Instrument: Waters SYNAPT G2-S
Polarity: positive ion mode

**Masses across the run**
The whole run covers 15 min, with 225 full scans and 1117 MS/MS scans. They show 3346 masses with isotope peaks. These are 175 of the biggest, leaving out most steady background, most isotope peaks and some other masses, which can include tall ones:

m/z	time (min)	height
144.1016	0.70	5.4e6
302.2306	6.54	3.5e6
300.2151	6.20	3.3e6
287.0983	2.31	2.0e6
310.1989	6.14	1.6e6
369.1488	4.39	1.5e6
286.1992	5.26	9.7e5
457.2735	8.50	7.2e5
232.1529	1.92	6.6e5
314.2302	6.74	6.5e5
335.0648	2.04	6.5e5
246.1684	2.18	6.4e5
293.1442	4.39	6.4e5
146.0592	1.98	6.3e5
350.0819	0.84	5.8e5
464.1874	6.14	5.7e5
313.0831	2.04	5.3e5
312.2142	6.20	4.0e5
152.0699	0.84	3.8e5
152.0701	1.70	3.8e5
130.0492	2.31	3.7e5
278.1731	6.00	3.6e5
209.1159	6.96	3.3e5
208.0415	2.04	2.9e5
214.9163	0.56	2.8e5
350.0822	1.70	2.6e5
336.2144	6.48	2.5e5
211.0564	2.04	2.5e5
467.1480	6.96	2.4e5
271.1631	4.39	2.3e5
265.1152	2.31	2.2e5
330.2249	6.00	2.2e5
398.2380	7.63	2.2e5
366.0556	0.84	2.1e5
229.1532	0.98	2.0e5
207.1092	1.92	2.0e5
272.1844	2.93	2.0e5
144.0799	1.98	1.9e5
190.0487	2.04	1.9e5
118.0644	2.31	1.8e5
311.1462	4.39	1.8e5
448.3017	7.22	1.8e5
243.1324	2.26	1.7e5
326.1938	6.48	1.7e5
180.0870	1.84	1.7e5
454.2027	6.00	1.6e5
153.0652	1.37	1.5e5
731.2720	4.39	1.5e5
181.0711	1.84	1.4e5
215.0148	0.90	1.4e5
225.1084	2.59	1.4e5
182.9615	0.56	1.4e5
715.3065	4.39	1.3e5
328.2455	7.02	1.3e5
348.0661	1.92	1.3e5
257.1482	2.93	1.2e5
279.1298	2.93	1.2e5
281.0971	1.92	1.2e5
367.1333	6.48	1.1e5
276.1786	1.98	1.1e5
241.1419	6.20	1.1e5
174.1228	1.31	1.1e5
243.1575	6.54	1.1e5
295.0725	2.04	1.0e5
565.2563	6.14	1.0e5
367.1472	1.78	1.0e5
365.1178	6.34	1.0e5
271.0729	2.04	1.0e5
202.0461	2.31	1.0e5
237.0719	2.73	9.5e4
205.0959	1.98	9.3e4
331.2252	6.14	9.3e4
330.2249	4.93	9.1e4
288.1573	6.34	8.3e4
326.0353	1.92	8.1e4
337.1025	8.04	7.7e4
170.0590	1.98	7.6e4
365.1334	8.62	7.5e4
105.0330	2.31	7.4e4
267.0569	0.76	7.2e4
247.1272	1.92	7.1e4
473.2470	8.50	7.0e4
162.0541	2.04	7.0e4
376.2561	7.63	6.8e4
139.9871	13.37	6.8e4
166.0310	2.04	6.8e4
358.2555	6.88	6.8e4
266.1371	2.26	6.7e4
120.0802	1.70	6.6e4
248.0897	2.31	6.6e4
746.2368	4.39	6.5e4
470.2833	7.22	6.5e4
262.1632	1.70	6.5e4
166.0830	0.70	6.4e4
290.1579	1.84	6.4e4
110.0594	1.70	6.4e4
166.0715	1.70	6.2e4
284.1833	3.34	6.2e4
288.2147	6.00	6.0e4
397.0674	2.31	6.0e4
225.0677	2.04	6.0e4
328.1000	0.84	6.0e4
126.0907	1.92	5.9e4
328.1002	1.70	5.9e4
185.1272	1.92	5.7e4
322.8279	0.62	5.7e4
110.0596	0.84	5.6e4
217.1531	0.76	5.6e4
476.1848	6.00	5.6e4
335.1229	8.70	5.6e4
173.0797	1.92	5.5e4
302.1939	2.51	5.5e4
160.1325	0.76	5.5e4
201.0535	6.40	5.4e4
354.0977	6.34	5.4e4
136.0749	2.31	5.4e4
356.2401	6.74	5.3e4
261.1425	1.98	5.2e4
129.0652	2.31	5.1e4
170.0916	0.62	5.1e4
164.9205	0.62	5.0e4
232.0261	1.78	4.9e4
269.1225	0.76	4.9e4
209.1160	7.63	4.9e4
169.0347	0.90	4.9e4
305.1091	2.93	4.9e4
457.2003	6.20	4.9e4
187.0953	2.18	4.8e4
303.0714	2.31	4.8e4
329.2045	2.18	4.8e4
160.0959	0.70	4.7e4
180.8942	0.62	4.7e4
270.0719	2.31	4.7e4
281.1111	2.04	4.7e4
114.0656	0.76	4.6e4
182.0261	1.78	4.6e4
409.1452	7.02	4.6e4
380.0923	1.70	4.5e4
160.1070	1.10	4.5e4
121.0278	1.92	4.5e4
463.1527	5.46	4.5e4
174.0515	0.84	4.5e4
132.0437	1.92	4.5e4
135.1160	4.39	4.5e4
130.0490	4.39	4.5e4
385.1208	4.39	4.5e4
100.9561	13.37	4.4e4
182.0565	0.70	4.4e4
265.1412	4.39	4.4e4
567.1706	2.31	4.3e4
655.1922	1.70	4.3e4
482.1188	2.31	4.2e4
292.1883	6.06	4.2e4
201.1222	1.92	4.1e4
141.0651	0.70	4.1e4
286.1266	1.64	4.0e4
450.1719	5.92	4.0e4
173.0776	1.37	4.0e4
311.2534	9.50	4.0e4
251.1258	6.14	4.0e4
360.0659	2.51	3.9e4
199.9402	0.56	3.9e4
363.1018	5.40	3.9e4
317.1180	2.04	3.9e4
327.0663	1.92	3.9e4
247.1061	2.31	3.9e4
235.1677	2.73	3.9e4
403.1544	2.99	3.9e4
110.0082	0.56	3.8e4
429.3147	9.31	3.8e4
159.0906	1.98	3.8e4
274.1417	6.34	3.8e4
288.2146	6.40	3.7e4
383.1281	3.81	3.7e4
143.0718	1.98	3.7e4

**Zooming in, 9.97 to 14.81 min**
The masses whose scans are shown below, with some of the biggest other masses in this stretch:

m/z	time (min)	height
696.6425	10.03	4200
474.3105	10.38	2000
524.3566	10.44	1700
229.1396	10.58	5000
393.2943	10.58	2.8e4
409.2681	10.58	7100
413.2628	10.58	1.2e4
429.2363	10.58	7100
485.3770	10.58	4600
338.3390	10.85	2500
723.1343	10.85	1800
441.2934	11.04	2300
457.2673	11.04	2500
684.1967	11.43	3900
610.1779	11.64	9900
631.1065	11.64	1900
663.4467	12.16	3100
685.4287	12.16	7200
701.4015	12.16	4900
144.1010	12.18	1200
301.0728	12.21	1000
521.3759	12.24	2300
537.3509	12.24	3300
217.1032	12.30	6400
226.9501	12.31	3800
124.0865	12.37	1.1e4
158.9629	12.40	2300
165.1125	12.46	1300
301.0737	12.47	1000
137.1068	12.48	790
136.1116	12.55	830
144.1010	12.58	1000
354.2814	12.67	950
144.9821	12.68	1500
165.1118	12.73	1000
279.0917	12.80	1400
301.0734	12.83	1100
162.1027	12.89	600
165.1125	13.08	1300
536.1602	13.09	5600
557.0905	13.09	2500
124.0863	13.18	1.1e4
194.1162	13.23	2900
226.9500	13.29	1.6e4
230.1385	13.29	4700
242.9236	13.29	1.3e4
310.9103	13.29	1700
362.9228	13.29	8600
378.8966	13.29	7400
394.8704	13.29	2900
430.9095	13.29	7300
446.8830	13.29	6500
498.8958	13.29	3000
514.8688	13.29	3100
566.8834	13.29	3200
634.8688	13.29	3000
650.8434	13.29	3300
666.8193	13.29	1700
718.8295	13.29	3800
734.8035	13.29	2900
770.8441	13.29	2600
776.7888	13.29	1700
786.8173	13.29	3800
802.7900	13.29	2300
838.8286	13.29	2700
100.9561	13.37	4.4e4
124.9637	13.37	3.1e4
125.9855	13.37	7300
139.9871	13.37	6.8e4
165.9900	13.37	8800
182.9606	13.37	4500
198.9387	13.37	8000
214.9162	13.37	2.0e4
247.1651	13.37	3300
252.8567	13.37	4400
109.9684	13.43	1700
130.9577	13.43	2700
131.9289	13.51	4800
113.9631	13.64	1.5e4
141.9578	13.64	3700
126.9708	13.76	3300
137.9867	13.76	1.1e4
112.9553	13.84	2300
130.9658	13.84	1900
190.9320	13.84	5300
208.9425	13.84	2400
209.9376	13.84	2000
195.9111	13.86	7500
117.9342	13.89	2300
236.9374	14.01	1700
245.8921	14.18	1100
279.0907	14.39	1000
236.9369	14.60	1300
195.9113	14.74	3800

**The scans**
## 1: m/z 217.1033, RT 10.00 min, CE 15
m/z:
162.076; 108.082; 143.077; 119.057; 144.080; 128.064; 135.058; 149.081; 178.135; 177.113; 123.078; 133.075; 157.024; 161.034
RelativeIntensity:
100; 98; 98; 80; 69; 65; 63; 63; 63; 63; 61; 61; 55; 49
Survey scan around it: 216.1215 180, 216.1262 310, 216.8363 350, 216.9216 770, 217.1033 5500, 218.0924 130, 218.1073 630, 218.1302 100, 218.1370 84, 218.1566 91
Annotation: Formula: undetermined. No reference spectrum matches.

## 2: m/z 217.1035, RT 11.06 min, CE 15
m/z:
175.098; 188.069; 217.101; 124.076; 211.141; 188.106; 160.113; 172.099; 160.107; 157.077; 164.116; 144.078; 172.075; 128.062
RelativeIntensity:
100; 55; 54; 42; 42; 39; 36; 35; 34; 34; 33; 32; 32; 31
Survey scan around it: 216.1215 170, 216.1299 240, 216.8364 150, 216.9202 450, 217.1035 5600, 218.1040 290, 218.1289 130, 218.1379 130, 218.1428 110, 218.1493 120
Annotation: By mass alone: 160.107 C6H14N3O2+. Formula: undetermined. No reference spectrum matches.

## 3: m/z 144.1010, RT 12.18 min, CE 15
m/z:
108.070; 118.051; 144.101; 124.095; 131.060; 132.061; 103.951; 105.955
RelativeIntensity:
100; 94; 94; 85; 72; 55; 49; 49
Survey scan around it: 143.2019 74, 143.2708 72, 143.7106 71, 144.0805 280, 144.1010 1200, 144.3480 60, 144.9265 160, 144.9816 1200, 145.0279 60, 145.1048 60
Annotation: Ion formula probably C7H14NO2+. This scan alone may not settle the call. Some main peaks are unassigned, so the spectrum may be mixed. The spectrum may be mixed.

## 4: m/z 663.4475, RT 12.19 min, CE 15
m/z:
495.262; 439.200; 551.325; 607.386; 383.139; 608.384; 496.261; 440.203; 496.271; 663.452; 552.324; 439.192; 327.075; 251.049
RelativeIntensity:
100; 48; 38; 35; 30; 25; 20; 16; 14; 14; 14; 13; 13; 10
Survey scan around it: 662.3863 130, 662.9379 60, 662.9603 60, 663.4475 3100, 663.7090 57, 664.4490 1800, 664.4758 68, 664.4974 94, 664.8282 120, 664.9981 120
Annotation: Ion formula C42H64O4P+; adduct and structure open. This scan alone may not settle the call.

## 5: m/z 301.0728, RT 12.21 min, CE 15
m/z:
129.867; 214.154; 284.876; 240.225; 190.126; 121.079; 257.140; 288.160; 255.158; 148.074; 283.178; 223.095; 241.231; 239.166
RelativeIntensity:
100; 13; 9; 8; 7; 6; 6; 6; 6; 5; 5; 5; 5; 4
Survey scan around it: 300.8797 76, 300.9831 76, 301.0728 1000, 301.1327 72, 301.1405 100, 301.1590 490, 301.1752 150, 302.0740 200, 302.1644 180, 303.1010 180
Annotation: Ion formula probably C18H15NaOP+. Another ion of the same compound would help confirm this. Some main peaks are unassigned, so the spectrum may be mixed. The spectrum may be mixed.

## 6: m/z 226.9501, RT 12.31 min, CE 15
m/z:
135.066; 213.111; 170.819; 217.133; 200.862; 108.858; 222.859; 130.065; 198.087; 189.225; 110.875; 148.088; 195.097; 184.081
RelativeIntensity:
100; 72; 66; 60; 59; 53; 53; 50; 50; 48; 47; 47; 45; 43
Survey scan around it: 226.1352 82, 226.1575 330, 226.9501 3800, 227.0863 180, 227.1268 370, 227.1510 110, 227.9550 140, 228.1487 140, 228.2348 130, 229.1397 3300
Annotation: Formula: undetermined. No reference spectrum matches.

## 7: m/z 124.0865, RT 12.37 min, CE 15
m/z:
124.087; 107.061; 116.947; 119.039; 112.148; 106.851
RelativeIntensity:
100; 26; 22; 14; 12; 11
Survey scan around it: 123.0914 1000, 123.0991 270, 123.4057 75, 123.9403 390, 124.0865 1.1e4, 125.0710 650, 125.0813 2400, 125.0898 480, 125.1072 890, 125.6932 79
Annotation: Ion formula probably C6H10N3+. This scan alone may not settle the call.

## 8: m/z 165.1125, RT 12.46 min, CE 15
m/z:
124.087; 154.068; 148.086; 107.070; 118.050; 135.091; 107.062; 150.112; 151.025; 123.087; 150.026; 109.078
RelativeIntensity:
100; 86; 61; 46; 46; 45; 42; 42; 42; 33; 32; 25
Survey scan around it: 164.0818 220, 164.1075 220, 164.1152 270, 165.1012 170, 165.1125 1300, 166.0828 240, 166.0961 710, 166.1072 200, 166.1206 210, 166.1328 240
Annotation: Ion formula C8H13N4+; adduct and structure open. This scan alone may not settle the call. Some main peaks are unassigned, so the spectrum may be mixed. The spectrum may be mixed.

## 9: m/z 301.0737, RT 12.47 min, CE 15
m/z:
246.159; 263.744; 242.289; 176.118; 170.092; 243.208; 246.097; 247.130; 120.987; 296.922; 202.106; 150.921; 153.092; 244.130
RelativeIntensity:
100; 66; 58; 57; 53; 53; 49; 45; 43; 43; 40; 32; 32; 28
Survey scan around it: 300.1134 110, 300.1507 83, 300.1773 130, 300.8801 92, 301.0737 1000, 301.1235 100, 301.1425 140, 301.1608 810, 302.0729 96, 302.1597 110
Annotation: Ion formula probably C18H15NaOP+. Another ion of the same compound would help confirm this. Some main peaks are unassigned, so the spectrum may be mixed. The spectrum may be mixed.

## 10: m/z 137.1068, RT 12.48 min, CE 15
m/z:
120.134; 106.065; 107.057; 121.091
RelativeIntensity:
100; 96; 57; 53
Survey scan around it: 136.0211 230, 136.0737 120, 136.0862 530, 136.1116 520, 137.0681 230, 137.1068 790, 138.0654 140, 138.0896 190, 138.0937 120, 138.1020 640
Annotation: Likely formula C8H12N2 ([M+H]+, ion C8H13N2+). Some main peaks are unassigned, so the spectrum may be mixed. The spectrum may be mixed.

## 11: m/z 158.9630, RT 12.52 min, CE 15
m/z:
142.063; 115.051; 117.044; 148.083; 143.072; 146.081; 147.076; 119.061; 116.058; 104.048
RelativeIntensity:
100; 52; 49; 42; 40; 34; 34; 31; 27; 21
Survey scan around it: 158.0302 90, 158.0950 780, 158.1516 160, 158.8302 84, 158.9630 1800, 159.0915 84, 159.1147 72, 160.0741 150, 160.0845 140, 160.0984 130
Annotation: Formula: undetermined. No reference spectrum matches.

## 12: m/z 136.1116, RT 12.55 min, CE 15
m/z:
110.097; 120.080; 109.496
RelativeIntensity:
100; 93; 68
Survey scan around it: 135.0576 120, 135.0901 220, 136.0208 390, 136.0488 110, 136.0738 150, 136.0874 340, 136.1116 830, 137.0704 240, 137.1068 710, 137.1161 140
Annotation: Ion formula C9H14N+; adduct and structure open. This scan alone may not settle the call. (p = 0.97) The spectrum may be mixed.
Assigned peaks:
  m/z 120.080 C8H10N+ loss of CH4
  m/z 110.097 C7H12N+ loss of C2H2

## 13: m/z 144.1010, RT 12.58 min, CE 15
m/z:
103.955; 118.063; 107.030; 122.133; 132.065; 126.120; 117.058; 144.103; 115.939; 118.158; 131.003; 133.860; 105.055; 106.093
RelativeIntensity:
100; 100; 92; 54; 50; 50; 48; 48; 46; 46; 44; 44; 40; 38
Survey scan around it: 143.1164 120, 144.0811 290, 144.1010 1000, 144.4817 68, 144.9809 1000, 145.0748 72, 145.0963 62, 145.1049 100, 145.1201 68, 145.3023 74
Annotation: Ion formula C7H14NO2+; adduct and structure open. This scan alone may not settle the call. Some main peaks are unassigned, so the spectrum may be mixed. The spectrum may be mixed.

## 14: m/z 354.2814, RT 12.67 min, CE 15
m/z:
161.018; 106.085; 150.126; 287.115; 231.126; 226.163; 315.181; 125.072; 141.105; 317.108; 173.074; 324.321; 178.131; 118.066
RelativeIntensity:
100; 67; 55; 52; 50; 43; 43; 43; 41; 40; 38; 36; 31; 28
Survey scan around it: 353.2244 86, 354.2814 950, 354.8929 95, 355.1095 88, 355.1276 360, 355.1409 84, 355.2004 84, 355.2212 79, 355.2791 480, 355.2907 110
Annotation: By mass alone: 125.072 C6H9N2O+, 118.066 C8H8N+, 106.085 C4H12NO2+. Formula: undetermined. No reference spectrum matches.

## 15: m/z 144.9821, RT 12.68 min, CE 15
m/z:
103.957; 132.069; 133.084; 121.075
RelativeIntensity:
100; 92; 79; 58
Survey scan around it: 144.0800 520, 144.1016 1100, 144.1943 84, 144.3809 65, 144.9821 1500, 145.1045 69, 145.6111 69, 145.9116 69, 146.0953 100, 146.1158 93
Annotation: Ion formula probably C5H2N2NaS+. This scan alone may not settle the call. Some main peaks are unassigned, so the spectrum may be mixed.

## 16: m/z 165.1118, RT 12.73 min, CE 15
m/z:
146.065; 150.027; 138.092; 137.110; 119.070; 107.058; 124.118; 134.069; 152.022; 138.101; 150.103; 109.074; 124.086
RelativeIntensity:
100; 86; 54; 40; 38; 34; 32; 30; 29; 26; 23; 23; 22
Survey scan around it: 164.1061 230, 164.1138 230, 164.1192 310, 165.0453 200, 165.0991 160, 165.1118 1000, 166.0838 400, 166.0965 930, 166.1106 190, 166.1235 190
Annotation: Ion formula probably C8H13N4+. This scan alone may not settle the call. Some main peaks are unassigned, so the spectrum may be mixed. The spectrum may be mixed.

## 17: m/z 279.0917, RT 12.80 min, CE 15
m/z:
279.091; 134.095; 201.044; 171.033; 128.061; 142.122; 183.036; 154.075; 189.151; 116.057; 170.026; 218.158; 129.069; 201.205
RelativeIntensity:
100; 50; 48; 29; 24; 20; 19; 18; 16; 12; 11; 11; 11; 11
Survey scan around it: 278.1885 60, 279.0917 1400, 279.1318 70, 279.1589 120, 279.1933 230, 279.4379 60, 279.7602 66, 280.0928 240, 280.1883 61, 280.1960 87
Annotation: Ion formula probably C18H16OP+.

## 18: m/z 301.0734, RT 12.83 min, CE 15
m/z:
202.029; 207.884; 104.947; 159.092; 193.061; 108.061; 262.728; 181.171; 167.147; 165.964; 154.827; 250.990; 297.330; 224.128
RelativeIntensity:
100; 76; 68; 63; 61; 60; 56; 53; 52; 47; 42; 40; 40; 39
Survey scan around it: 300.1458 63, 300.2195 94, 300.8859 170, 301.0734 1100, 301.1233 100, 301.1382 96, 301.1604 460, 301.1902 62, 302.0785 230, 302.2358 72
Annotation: Ion formula probably C18H15NaOP+. Another ion of the same compound would help confirm this. Some main peaks are unassigned, so the spectrum may be mixed. The spectrum may be mixed.

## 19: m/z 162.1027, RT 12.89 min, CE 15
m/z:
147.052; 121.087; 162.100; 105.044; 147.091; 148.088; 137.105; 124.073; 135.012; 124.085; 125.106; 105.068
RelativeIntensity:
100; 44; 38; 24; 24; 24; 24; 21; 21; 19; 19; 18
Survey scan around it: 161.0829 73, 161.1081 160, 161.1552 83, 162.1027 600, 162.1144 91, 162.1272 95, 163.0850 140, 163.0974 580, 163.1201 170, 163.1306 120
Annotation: Ion formula probably C9H12N3+. This scan alone may not settle the call. Some main peaks are unassigned, so the spectrum may be mixed. The spectrum may be mixed.

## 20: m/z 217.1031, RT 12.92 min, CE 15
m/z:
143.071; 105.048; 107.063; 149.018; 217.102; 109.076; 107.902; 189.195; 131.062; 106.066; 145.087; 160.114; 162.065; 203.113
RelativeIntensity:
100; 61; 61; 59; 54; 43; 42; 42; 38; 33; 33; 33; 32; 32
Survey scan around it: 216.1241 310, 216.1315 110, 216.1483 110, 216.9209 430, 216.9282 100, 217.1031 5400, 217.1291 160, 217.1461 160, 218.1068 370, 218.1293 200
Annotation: Formula: undetermined. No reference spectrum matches.

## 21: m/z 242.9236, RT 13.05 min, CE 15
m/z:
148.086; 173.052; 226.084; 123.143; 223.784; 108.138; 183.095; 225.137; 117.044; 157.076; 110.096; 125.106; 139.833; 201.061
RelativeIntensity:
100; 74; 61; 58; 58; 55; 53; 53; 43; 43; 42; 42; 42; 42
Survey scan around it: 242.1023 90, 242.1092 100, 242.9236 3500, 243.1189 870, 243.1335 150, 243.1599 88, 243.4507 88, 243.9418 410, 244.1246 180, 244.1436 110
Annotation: Formula: undetermined. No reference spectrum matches.

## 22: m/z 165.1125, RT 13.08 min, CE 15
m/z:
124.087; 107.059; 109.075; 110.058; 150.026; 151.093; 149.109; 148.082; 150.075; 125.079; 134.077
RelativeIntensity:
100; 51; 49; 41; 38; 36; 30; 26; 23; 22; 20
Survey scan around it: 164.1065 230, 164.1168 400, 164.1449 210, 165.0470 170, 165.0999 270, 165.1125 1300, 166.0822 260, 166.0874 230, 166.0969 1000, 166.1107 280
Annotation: Ion formula probably C8H13N4+. This scan alone may not settle the call. The spectrum may be mixed.

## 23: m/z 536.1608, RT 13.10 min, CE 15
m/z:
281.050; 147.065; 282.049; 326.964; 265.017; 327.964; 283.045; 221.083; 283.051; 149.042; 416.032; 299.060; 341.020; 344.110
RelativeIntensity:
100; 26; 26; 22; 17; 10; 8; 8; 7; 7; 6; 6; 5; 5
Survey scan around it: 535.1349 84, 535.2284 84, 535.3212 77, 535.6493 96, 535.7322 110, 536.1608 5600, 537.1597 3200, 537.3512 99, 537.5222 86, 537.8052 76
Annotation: Likely siloxane background ion. (p = 0.95)

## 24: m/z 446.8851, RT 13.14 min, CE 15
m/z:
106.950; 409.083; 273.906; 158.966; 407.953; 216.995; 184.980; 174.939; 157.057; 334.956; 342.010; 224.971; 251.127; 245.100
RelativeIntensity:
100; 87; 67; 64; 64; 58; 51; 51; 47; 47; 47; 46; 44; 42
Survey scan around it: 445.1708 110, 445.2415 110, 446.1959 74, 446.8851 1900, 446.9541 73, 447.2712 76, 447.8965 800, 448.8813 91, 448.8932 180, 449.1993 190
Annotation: Likely inorganic or metal-containing ion. This scan alone may not settle the call. (p = 0.73)

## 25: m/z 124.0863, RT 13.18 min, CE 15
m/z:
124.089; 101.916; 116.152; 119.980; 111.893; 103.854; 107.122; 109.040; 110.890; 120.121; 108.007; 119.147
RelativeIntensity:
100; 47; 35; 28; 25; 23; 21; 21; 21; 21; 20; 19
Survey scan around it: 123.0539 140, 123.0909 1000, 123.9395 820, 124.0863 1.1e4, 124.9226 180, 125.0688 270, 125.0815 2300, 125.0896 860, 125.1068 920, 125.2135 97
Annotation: Ion formula C6H10N3+; adduct and structure open. This scan alone may not settle the call. Some main peaks are unassigned, so the spectrum may be mixed.

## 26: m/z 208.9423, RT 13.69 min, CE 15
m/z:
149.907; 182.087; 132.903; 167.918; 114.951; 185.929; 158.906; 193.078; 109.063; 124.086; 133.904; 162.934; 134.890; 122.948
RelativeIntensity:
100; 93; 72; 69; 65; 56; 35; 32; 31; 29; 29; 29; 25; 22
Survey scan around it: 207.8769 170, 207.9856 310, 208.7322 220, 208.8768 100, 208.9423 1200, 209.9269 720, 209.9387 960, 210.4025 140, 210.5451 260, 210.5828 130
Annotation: Likely inorganic or metal-containing ion. This scan alone may not settle the call. (p = 0.76) The spectrum may be mixed.

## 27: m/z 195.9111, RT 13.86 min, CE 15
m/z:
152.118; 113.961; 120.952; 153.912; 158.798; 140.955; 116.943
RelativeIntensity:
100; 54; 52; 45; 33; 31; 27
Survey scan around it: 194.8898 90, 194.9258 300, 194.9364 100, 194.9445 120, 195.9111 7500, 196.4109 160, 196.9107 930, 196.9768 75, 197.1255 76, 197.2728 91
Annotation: Likely inorganic or metal-containing ion. This scan alone may not settle the call. (p = 0.78)

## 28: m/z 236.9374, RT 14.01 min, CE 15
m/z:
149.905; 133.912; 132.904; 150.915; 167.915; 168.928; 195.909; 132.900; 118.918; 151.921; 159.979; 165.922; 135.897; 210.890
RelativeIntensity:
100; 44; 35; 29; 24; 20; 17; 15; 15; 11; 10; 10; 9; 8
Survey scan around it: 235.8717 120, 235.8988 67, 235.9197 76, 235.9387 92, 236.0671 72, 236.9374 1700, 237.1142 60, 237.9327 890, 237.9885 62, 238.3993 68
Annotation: Likely inorganic or metal-containing ion. This scan alone may not settle the call. (p = 0.78)

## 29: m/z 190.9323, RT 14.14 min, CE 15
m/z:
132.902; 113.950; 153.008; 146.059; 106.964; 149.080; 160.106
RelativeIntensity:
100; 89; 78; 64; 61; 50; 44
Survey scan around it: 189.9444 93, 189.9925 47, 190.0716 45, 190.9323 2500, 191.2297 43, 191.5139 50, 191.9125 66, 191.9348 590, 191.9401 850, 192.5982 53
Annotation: Likely inorganic or metal-containing ion. This scan alone may not settle the call. (p = 0.78)

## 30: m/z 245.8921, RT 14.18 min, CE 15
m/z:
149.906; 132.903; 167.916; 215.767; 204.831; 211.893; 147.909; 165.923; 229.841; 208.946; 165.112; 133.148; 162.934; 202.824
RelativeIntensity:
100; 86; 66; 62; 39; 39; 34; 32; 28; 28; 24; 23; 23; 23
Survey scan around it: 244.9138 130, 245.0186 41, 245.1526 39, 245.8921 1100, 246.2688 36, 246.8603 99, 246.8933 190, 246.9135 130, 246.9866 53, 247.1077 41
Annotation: Likely inorganic or metal-containing ion. This scan alone may not settle the call. (p = 0.75)

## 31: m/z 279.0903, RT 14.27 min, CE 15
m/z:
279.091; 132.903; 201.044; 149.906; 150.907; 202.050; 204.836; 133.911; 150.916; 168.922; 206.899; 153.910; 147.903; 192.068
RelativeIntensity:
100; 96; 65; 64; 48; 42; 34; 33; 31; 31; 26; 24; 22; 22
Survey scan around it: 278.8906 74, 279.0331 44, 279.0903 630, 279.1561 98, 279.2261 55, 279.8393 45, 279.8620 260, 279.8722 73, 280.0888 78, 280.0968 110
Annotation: Mass differences fit C6H6 to 201.044. Formula: undetermined. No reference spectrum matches. The spectrum may be mixed.

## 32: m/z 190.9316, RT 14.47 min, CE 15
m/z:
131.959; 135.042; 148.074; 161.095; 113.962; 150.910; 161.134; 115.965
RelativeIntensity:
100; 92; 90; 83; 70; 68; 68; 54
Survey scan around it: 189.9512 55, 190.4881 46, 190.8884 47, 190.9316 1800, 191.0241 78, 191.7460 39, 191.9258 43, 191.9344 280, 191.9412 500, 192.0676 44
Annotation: Likely inorganic or metal-containing ion. This scan alone may not settle the call. (p = 0.78)

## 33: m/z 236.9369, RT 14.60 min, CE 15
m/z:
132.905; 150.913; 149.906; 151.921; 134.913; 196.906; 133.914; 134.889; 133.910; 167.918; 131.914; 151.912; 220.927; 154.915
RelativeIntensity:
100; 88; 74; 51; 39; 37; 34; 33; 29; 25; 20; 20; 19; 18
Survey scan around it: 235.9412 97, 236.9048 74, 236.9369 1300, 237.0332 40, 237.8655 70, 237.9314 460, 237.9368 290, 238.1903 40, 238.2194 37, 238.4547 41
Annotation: Likely inorganic or metal-containing ion. This scan alone may not settle the call. (p = 0.76)

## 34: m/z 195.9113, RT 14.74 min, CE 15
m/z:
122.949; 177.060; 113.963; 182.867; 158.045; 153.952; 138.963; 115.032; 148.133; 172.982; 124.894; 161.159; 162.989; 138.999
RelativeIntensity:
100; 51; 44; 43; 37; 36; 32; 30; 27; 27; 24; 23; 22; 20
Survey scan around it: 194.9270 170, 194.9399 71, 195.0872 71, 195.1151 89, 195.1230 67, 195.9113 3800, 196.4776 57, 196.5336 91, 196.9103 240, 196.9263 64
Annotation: Formula: undetermined. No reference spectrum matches.

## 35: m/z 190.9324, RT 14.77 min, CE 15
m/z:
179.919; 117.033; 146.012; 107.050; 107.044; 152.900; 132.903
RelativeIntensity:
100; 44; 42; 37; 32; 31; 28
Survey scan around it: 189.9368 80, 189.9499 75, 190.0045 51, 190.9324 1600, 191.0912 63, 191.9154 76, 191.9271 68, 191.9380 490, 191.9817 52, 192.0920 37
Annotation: Likely inorganic or metal-containing ion. This scan alone may not settle the call. (p = 0.78)

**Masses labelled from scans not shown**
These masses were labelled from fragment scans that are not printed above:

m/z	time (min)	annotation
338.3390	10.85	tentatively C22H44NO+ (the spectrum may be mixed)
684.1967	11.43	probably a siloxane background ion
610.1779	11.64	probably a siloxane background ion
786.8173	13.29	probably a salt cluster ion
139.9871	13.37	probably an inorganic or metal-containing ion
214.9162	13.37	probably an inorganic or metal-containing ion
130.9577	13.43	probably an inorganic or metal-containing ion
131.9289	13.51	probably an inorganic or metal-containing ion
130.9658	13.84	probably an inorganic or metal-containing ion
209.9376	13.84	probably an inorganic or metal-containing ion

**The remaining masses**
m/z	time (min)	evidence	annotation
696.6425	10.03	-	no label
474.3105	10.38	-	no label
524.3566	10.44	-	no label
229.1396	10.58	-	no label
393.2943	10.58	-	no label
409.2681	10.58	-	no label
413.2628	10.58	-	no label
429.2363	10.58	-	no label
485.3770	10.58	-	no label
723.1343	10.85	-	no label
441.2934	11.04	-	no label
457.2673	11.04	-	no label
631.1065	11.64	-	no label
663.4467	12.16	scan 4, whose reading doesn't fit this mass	no label
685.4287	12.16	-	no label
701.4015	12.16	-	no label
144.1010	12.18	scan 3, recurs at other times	tentatively C7H14NO2+ (the spectrum may be mixed) (perhaps background, or a peak's tail)
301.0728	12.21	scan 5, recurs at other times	tentatively C18H15NaOP+ (the spectrum may be mixed) (perhaps background, or a peak's tail)
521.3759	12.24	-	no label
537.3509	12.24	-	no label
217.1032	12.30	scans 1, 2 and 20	no label
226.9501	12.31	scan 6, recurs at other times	no label (perhaps background, or a peak's tail)
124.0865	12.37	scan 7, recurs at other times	tentatively C6H10N3+ (perhaps background, or a peak's tail)
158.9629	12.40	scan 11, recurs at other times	no label (perhaps background, or a peak's tail)
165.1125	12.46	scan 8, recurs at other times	probably C8H13N4+ (the spectrum may be mixed) (perhaps background, or a peak's tail)
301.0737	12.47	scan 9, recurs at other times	tentatively C18H15NaOP+ (the spectrum may be mixed) (perhaps background, or a peak's tail)
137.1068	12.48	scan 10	probably C8H12N2 [M+H]+ (the spectrum may be mixed)
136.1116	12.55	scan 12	probably C9H14N+ (the spectrum may be mixed)
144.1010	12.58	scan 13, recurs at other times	probably C7H14NO2+ (the spectrum may be mixed) (perhaps background, or a peak's tail)
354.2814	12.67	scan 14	no label
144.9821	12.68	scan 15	tentatively C5H2N2NaS+ (the spectrum may be mixed)
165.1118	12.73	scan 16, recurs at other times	tentatively C8H13N4+ (the spectrum may be mixed) (perhaps background, or a peak's tail)
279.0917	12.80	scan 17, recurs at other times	tentatively C18H16OP+ (perhaps background, or a peak's tail)
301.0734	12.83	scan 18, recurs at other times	tentatively C18H15NaOP+ (the spectrum may be mixed) (perhaps background, or a peak's tail)
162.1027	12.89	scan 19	tentatively C9H12N3+ (the spectrum may be mixed)
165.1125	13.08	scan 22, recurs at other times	tentatively C8H13N4+ (the spectrum may be mixed) (perhaps background, or a peak's tail)
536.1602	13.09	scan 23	probably a siloxane background ion
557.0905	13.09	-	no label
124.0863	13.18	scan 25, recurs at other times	probably C6H10N3+ (the spectrum may be mixed) (perhaps background, or a peak's tail)
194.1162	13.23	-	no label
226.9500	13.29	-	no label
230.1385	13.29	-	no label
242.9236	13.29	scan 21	no label
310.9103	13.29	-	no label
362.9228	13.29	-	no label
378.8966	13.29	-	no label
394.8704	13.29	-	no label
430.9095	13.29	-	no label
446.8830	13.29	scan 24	probably an inorganic or metal-containing ion
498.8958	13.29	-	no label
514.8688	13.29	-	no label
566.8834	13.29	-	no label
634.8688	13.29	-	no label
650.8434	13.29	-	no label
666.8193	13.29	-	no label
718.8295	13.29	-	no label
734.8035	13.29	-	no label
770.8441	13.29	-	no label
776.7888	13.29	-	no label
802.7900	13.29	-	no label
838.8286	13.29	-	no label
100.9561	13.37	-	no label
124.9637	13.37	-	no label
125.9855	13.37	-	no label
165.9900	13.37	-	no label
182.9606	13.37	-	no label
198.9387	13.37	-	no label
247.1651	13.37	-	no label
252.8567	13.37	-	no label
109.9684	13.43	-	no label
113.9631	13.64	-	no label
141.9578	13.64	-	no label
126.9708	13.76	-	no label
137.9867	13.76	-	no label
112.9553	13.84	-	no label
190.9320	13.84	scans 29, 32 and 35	probably an inorganic or metal-containing ion
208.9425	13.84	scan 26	probably an inorganic or metal-containing ion
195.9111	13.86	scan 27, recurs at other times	probably an inorganic or metal-containing ion (perhaps background, or a peak's tail)
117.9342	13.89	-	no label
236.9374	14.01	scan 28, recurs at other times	probably an inorganic or metal-containing ion (perhaps background, or a peak's tail)
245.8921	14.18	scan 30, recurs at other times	probably an inorganic or metal-containing ion (perhaps background, or a peak's tail)
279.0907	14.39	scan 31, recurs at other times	no label (perhaps background, or a peak's tail)
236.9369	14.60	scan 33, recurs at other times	probably an inorganic or metal-containing ion (perhaps background, or a peak's tail)
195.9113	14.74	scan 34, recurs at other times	no label (perhaps background, or a peak's tail)